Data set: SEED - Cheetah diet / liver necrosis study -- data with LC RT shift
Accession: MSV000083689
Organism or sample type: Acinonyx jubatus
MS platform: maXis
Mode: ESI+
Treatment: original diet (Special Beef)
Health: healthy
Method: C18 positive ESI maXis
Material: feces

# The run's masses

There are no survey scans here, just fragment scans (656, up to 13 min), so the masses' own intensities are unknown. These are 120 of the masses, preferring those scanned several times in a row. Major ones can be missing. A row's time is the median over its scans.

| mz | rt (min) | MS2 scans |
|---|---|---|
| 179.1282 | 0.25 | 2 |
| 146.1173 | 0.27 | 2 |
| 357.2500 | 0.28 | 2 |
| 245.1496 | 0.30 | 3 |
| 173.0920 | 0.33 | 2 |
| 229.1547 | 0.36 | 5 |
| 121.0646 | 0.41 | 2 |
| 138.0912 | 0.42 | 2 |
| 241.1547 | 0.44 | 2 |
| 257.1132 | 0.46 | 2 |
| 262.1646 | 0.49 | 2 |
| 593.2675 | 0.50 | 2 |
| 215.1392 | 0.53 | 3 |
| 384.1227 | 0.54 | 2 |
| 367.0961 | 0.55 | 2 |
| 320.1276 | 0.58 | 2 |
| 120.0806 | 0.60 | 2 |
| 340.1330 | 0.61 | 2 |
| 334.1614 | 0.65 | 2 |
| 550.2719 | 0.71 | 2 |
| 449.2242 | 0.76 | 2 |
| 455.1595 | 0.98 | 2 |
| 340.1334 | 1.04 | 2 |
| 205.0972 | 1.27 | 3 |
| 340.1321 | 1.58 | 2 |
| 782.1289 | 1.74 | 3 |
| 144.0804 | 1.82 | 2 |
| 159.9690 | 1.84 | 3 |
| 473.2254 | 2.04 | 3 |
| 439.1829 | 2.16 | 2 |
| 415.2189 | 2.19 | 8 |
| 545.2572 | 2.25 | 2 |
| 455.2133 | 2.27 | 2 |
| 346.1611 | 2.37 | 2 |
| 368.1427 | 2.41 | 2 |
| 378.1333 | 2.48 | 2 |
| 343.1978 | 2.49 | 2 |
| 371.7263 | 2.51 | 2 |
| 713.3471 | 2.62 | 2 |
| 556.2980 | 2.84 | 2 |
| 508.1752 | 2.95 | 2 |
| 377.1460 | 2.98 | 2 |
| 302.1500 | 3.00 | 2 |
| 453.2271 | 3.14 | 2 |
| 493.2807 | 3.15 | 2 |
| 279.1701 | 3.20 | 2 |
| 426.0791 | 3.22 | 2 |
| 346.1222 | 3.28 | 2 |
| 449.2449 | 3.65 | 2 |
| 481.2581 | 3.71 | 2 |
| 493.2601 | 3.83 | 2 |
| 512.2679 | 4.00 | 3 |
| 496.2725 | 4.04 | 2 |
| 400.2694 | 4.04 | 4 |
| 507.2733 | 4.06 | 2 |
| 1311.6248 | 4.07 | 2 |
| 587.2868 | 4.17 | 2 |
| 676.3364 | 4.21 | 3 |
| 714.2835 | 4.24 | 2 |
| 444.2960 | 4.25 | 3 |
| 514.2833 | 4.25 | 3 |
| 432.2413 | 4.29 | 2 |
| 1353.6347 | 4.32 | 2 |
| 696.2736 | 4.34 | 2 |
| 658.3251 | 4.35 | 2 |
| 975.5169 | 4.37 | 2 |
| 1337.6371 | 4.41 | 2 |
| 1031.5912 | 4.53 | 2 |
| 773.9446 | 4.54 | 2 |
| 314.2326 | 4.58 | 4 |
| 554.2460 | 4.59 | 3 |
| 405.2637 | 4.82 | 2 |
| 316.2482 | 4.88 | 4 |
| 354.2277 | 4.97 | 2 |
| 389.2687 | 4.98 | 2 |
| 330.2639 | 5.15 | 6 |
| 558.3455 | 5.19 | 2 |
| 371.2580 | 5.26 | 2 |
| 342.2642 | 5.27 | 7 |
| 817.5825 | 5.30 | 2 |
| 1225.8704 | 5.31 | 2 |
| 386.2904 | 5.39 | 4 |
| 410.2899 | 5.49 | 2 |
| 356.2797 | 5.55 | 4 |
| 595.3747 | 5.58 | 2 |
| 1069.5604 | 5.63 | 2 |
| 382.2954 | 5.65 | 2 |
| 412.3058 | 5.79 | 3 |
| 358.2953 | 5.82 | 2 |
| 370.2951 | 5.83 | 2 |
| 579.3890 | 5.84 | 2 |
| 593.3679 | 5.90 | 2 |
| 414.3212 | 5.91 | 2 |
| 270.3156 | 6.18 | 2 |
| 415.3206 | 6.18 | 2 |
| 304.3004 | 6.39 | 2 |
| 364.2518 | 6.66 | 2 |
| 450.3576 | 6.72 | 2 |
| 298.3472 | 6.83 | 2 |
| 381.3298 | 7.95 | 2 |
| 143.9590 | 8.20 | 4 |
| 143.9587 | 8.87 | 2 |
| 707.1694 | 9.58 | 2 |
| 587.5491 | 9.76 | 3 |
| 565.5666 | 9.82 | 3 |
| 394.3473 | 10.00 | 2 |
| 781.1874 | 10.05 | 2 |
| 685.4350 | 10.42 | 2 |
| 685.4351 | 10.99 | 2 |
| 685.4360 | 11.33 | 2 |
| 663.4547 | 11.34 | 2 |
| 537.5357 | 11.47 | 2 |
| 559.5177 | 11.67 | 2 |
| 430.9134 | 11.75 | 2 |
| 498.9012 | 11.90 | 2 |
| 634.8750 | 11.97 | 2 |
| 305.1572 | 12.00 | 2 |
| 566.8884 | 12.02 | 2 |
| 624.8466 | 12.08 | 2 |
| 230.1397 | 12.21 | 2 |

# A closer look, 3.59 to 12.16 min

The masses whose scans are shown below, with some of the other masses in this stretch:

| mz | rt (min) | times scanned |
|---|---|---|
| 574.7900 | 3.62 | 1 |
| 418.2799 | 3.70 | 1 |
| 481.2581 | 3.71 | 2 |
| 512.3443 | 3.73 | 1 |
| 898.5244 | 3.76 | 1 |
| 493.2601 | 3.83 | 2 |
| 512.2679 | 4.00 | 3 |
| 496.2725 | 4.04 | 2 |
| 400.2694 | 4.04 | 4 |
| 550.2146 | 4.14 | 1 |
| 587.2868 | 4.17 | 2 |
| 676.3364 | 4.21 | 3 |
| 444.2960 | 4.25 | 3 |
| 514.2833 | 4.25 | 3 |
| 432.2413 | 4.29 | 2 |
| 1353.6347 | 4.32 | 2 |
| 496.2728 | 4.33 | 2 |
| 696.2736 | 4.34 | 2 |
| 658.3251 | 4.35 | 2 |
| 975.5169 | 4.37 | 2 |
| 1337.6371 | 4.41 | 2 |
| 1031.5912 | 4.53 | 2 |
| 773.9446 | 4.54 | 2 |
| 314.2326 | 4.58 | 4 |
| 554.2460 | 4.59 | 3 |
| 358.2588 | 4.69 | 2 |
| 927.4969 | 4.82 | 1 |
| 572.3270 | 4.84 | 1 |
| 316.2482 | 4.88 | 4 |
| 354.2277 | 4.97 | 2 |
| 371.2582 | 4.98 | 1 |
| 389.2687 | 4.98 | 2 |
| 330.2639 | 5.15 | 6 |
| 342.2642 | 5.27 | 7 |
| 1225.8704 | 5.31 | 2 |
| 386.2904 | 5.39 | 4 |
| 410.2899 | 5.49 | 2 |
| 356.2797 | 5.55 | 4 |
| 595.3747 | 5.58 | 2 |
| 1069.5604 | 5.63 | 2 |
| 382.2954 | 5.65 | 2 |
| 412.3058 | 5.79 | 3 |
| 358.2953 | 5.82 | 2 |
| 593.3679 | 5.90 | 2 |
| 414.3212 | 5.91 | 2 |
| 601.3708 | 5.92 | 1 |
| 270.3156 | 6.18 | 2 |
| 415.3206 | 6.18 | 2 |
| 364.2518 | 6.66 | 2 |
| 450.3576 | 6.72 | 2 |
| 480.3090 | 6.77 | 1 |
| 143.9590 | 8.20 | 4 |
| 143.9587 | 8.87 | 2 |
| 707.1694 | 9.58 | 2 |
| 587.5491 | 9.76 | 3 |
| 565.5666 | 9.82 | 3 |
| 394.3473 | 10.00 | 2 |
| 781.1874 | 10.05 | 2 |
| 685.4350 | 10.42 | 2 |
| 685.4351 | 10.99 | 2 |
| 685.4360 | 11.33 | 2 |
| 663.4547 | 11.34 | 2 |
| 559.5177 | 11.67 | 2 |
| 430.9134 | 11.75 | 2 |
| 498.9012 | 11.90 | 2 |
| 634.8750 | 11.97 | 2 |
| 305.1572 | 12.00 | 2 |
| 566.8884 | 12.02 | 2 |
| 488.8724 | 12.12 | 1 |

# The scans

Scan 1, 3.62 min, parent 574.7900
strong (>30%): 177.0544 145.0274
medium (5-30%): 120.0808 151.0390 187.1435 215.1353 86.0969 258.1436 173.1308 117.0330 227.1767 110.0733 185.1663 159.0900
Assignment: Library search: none. No confident formula. Fragments with one fitting formula: 120.0808 C8H10N+, 86.0969 C5H12N+. Possible markers: 120.0808 (phenylalanine immonium).

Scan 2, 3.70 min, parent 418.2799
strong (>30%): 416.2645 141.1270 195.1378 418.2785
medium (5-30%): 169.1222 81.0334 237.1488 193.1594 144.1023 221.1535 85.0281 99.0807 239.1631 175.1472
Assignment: Tentative composition C21H40NO7+.
Peak assignments: 81.0334 C5H5O+; 85.0281 C4H5O2+; 99.0807 C6H11O+; 141.1270 C9H17O+; 144.1023 C7H14NO2+; 169.1222 C10H17O2+; 175.1472 C13H19+; 193.1594 C13H21O+; 195.1378 C12H19O2+; 221.1535 C14H21O2+; 239.1631 C14H23O3+ (C7H17NO4 lost); 418.2785 C21H40NO7+ precursor

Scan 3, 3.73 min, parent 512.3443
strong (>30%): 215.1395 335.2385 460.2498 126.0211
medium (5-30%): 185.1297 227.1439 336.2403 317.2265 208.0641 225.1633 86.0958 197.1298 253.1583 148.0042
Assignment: Composition C25H46N5O6+; not identified further. A better scan would help confirm this.

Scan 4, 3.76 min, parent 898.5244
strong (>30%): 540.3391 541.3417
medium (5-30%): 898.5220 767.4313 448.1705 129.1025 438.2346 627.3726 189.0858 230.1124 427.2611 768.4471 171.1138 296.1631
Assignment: Tentative composition C41H72N9O13+.
Peak assignments: 129.1025 C6H13N2O+; 898.5220 C41H72N9O13+ precursor

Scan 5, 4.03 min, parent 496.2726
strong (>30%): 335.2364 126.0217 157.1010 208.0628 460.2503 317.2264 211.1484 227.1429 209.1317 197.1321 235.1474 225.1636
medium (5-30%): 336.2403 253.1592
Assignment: Composition C26H42NO6S+; not identified further.
Peak assignments: 126.0217 C2H8NO3S+; 157.1010 C12H13+; 197.1321 C15H17+; 208.0628 C7H14NO4S+; 209.1317 C16H17+; 211.1484 C16H19+; 225.1636 C17H21+; 227.1429 C16H19O+; 235.1474 C18H19+; 253.1592 C18H21O+; 317.2264 C24H29+; 335.2364 C24H31O+; 460.2503 C26H38NO4S+ (2 H2O lost)

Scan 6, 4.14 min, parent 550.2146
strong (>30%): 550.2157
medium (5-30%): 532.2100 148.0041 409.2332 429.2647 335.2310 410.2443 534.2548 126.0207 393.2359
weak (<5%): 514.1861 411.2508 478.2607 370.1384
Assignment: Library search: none. No confident formula.

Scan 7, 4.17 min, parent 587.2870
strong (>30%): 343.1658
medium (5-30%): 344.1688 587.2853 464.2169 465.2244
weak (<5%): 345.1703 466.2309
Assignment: Ion C33H39N4O6+, likely [M+H]+ of C33H38N4O6; structure open. Class: Tetrapyrroles and derivatives.
Possible structures for C33H38N4O6 [M+H]+ (probability): C=CC1=C(C)C(Cc2[nH]c(C=C3N=C(CC4NC(=O)C(C)=C4C=C)C(C)=C3CCC(=O)O)c(CCC(=O)O)c2C)NC1=O (in silico): 13%; other: 87%
Peak assignments: 343.1658 C19H23N2O4+; 464.2169 C26H30N3O5+ (C7H9NO lost); 587.2853 C33H39N4O6+ precursor

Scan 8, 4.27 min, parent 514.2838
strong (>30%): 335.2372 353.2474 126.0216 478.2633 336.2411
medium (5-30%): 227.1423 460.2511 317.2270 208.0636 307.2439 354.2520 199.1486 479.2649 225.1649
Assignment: Composition C26H44NO7S+; not identified further.
Peak assignments: 126.0216 C2H8NO3S+; 199.1486 C15H19+; 208.0636 C7H14NO4S+; 227.1423 C16H19O+; 317.2270 C24H29+; 335.2372 C24H31O+; 353.2474 C24H33O2+; 460.2511 C26H38NO4S+ (3 H2O lost); 478.2633 C26H40NO5S+ (2 H2O lost)

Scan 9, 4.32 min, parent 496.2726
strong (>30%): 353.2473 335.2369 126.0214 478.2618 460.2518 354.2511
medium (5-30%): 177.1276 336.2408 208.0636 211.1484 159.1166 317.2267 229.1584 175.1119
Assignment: Ion C26H42NO6S+, likely [M+H]+ of C26H41NO6S; structure open.
Possible structures for C26H41NO6S [M+H]+ (probability): CC(CCC(=O)NCCS(=O)(=O)O)C1CCC2C3CCC4CC(=O)CCC4(C)C3=CC(O)C12C (in silico): 12%; CC(CCC(=O)NCCS(=O)(=O)O)C1CCC2C3CC(O)C4=CC(=O)CCC4(C)C3CCC12C (in silico): 4%; other: 84%
Peak assignments: 126.0214 C2H8NO3S+; 159.1166 C12H15+; 175.1119 C12H15O+; 177.1276 C12H17O+; 208.0636 C7H14NO4S+; 211.1484 C16H19+; 229.1584 C16H21O+; 317.2267 C24H29+; 335.2369 C24H31O+; 353.2473 C24H33O2+; 460.2518 C26H38NO4S+ (2 H2O lost); 478.2618 C26H40NO5S+ (H2O lost)

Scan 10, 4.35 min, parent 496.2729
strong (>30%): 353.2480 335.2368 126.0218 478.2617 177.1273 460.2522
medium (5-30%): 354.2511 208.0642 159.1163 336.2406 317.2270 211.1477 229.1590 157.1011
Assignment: Ion C26H42NO6S+, likely [M+H]+ of C26H41NO6S; structure open. Class: Steroids and steroid derivatives.
Possible structures for C26H41NO6S [M+H]+ (probability): CC(CCC(=O)NCCS(=O)(=O)O)C1CCC2C3CCC4CC(=O)CCC4(C)C3=CC(O)C12C (in silico): 12%; CC(CCC(=O)NCCS(=O)(=O)O)C1CCC2C3CC(O)C4=CC(=O)CCC4(C)C3CCC12C (in silico): 4%; other: 84%
Peak assignments: 126.0218 C2H8NO3S+; 157.1011 C12H13+; 159.1163 C12H15+; 177.1273 C12H17O+; 208.0642 C7H14NO4S+; 211.1477 C16H19+; 229.1590 C16H21O+; 317.2270 C24H29+; 335.2368 C24H31O+; 353.2480 C24H33O2+; 460.2522 C26H38NO4S+ (2 H2O lost); 478.2617 C26H40NO5S+ (H2O lost)

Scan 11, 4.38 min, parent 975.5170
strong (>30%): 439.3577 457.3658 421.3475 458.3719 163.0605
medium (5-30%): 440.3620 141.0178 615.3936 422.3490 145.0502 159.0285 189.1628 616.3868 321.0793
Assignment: Ion C48H79O20+, likely [M+H]+ of C48H78O20; structure open.
Peak assignments: 141.0178 C6H5O4+; 145.0502 C6H9O4+; 159.0285 C6H7O5+; 163.0605 C6H11O5+; 189.1628 C14H21+; 421.3475 C30H45O+; 439.3577 C30H47O2+; 457.3658 C30H49O3+; 615.3936 C29H59O13+

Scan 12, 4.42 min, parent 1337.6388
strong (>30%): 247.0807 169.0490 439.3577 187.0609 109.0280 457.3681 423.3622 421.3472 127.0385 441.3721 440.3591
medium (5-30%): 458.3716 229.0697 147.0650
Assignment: Composition C63H101O30+; not identified further.
Peak assignments: 109.0280 C6H5O2+; 127.0385 C6H7O3+; 147.0650 C6H11O4+; 169.0490 C8H9O4+; 187.0609 C8H11O5+; 229.0697 C10H13O6+; 247.0807 C10H15O7+; 421.3472 C30H45O+; 423.3622 C30H47O+; 439.3577 C30H47O2+; 441.3721 C30H49O2+; 457.3681 C30H49O3+

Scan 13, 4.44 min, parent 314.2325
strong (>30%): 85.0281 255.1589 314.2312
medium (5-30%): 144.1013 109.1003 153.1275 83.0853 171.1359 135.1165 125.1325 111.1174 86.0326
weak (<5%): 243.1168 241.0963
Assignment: CAR 10:1, C17H31NO4, [M+H]+; acylcarnitine by its class-specific fragments.
Peak assignments: 83.0853 C6H11+; 85.0281 C4H5O2+; 109.1003 C8H13+; 111.1174 C8H15+; 125.1325 C9H17+ (C8H15NO4 lost); 135.1165 C10H15+ (C7H17NO4 lost); 144.1013 C7H14NO2+ (C10H18O2 lost); 153.1275 C10H17O+ (C7H15NO3 lost); 255.1589 C14H23O4+ (C3H9N lost); 314.2312 C17H32NO4+ precursor

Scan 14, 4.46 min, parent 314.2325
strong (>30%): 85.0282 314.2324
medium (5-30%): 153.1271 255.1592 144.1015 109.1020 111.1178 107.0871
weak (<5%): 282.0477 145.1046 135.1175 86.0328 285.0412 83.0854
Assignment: Fragments are those of a acylcarnitine. Mass fits CAR 10:1, C17H31NO4, as [M+H]+.
Peak assignments: 83.0854 C6H11+; 85.0282 C4H5O2+; 109.1020 C8H13+; 135.1175 C10H15+ (C7H17NO4 lost); 144.1015 C7H14NO2+ (C10H18O2 lost); 153.1271 C10H17O+ (C7H15NO3 lost); 255.1592 C14H23O4+ (C3H9N lost); 314.2324 C17H32NO4+ precursor

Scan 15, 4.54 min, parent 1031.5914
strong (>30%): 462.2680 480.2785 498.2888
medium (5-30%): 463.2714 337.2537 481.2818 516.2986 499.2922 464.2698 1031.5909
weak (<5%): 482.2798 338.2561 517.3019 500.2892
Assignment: Composition C52H91N2O14S2+; not identified further. Class: Steroids and steroid derivatives.
Peak assignments: 516.2986 C26H46NO7S+; 1031.5909 C52H91N2O14S2+ precursor

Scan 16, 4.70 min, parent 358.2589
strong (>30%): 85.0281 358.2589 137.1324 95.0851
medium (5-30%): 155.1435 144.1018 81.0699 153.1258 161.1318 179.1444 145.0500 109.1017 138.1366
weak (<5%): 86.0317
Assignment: CAR 12:1;O, C19H35NO5, [M+H]+; acylcarnitine by its class-specific fragments.
Peak assignments: 81.0699 C6H9+; 85.0281 C4H5O2+; 95.0851 C7H11+; 109.1017 C8H13+; 137.1324 C10H17+; 144.1018 C7H14NO2+; 145.0500 C6H9O4+; 155.1435 C10H19O+; 161.1318 C12H17+; 358.2589 C19H36NO5+ precursor

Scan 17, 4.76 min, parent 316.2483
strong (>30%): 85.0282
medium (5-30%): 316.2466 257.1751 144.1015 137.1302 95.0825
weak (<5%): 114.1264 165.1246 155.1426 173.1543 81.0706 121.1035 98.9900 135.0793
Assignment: CAR 10:0, C17H33NO4, [M+H]+; acylcarnitine by its class-specific fragments. Branching and the place of the chain on the backbone are not determined.
Peak assignments: 85.0282 C4H5O2+; 144.1015 C7H14NO2+ (C10H20O2 lost); 257.1751 C14H25O4+ (C3H9N lost); 316.2466 C17H34NO4+ precursor

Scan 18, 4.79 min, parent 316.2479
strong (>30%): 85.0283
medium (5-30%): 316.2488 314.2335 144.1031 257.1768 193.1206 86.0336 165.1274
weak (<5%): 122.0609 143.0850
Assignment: Composition C17H34NO4+; not identified further. Class: Fatty Acyls.
Peak assignments: 85.0283 C4H5O2+; 165.1274 C11H17O+; 316.2488 C17H34NO4+ precursor

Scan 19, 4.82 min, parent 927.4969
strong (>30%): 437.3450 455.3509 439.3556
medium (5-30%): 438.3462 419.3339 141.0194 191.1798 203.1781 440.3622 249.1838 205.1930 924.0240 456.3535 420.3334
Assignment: Ion C47H75O18+, likely [M+H]+ of C47H74O18; structure open.

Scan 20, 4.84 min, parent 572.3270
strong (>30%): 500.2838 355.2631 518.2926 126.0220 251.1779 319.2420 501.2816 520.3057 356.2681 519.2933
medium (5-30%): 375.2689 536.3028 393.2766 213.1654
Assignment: Tentative composition C29H50NO8S+. A better scan would help confirm this.
Peak assignments: 126.0220 C2H8NO3S+; 355.2631 C24H35O2+; 375.2689 C27H35O+; 500.2838 C29H42NO4S+; 518.2926 C29H44NO5S+ (3 H2O lost); 536.3028 C29H46NO6S+ (2 H2O lost)

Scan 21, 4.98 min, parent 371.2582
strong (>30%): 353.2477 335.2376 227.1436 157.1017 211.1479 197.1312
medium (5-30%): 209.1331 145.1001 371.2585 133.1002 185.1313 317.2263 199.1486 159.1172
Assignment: Composition C24H35O3+; not identified further. Class: Steroids and steroid derivatives.
Peak assignments: 133.1002 C10H13+; 145.1001 C11H13+; 157.1017 C12H13+; 159.1172 C12H15+; 185.1313 C14H17+ (C10H18O3 lost); 199.1486 C15H19+ (C9H16O3 lost); 209.1331 C16H17+ (C8H18O3 lost); 211.1479 C16H19+ (C8H16O3 lost); 227.1436 C16H19O+ (C8H16O2 lost); 317.2263 C24H29+ (3 H2O lost); 335.2376 C24H31O+ (2 H2O lost); 353.2477 C24H33O2+ (H2O lost); 371.2585 C24H35O3+ precursor

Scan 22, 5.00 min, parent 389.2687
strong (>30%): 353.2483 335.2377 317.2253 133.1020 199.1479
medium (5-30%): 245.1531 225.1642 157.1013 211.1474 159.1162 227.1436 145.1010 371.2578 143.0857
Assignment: Composition C24H37O4+; not identified further. Class: Steroids and steroid derivatives.
Peak assignments: 133.1020 C10H13+; 143.0857 C11H11+; 145.1010 C11H13+; 157.1013 C12H13+; 159.1162 C12H15+; 199.1479 C15H19+ (C9H18O4 lost); 211.1474 C16H19+ (C8H18O4 lost); 225.1642 C17H21+ (C7H16O4 lost); 227.1436 C16H19O+ (C8H18O3 lost); 245.1531 C16H21O2+ (C8H16O2 lost); 317.2253 C24H29+; 335.2377 C24H31O+ (3 H2O lost); 353.2483 C24H33O2+ (2 H2O lost); 371.2578 C24H35O3+ (H2O lost)

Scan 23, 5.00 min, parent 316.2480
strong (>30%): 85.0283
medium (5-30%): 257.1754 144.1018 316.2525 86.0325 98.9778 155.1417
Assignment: CAR 10:0, C17H33NO4, [M+H]+; acylcarnitine by its class-specific fragments. The spectrum gives chain length, not branching or attachment site.
Peak assignments: 85.0283 C4H5O2+; 144.1018 C7H14NO2+ (C10H20O2 lost); 257.1754 C14H25O4+ (C3H9N lost)

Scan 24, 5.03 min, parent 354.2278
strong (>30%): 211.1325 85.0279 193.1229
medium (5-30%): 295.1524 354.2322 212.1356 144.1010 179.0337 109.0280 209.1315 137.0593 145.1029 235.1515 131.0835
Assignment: Fragments are those of a acylcarnitine. Mass fits CAR 12:3;O, C19H31NO5, as [M+H]+.
Peak assignments: 85.0279 C4H5O2+; 109.0280 C6H5O2+; 137.0593 C8H9O2+; 144.1010 C7H14NO2+; 179.0337 C9H7O4+; 193.1229 C12H17O2+ (C7H15NO3 lost); 209.1315 C16H17+; 211.1325 C12H19O3+ (C7H13NO2 lost)

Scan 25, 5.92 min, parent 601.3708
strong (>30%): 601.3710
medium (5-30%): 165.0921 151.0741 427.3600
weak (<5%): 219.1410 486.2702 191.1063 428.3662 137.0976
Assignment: Composition C33H54NaO8+; not identified further. This ion alone may not settle the call.

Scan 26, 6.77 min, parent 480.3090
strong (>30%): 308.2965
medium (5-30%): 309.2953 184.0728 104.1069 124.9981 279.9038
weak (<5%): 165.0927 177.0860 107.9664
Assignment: Tentative composition C23H47NO7P+. A better scan would help confirm this.

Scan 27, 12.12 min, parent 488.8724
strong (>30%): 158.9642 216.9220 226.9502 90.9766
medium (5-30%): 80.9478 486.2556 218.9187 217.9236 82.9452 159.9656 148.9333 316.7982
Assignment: Reads as inorganic or metal-containing ion.

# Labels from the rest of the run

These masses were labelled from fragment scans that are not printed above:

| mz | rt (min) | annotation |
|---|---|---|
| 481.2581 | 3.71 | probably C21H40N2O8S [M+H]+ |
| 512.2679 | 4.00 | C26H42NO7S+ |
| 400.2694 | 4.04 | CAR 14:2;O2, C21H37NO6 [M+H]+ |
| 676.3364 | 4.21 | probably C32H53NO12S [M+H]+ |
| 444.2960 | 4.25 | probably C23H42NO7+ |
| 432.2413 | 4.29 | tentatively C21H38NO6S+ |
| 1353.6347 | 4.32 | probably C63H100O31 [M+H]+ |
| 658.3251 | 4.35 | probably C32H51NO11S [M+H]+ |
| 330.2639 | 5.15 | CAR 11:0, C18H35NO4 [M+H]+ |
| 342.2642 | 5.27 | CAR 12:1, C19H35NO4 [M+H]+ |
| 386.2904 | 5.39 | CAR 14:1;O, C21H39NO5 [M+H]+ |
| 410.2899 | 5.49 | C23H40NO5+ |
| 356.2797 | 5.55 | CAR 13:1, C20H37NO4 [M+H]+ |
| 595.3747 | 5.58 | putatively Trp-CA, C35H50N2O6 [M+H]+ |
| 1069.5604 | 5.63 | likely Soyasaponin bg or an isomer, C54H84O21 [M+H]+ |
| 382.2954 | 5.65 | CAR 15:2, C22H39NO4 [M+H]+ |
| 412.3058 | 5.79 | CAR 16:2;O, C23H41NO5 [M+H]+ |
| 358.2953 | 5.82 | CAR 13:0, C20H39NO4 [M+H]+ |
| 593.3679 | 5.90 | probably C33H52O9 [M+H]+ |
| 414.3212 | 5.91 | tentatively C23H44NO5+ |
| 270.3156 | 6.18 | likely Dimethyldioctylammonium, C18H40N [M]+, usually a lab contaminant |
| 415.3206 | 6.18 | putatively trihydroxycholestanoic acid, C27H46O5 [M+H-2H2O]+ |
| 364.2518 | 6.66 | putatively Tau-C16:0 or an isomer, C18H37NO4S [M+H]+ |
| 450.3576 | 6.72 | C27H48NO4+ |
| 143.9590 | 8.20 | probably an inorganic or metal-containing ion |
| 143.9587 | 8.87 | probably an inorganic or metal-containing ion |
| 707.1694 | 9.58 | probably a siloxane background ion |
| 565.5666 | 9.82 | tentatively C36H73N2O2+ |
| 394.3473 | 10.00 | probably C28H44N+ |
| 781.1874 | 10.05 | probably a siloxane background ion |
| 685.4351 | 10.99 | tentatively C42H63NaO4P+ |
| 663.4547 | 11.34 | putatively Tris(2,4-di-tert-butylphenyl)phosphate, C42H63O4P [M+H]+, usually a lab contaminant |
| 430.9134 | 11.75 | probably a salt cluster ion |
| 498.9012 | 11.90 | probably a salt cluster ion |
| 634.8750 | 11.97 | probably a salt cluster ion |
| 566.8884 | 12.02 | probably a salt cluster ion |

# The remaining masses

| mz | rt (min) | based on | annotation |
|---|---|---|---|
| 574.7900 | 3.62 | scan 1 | not assigned |
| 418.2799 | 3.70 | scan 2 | tentatively C21H40NO7+ |
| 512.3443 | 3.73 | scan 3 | probably C25H46N5O6+ |
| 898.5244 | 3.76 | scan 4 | tentatively C41H72N9O13+ |
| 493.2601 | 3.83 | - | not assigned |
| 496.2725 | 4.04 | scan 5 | C26H42NO6S+ |
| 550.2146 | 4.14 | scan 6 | not assigned |
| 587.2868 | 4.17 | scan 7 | probably C33H38N4O6 [M+H]+ |
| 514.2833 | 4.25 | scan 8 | C26H44NO7S+ |
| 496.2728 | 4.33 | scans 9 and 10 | probably C26H41NO6S [M+H]+ |
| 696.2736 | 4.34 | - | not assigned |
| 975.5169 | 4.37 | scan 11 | probably C48H78O20 [M+H]+ |
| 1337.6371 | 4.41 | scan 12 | C63H101O30+ |
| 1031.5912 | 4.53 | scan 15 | C52H91N2O14S2+ |
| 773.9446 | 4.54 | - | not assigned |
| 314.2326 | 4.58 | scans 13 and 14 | CAR 10:1, C17H31NO4 [M+H]+ |
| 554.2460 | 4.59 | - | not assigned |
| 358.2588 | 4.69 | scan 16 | CAR 12:1;O, C19H35NO5 [M+H]+ |
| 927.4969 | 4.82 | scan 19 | probably C47H74O18 [M+H]+ |
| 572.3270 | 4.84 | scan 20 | tentatively C29H50NO8S+ |
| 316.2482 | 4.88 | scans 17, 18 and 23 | CAR 10:0, C17H33NO4 [M+H]+ |
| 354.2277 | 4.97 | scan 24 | CAR 12:3;O, C19H31NO5 [M+H]+ |
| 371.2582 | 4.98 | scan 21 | C24H35O3+ |
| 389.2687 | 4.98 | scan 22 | C24H37O4+ |
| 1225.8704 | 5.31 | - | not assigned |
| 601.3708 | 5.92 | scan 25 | probably C33H54NaO8+ |
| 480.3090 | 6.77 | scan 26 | tentatively C23H47NO7P+ |
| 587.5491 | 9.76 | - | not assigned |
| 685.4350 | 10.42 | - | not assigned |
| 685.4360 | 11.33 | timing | probably [M+Na]+ of the molecule that gives 663.4547 (putatively Tris(2,4-di-tert-butylphenyl)phosphate), usually a lab contaminant |
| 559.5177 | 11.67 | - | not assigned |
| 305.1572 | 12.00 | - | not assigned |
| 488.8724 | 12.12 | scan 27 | probably an inorganic or metal-containing ion |

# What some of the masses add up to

- At 11.34 min, 2 masses probably come from one molecule, putatively Tris(2,4-di-tert-butylphenyl)phosphate (C42H63O4P), usually a lab contaminant: 663.4547 [M+H]+ and 685.4360 [M+Na]+.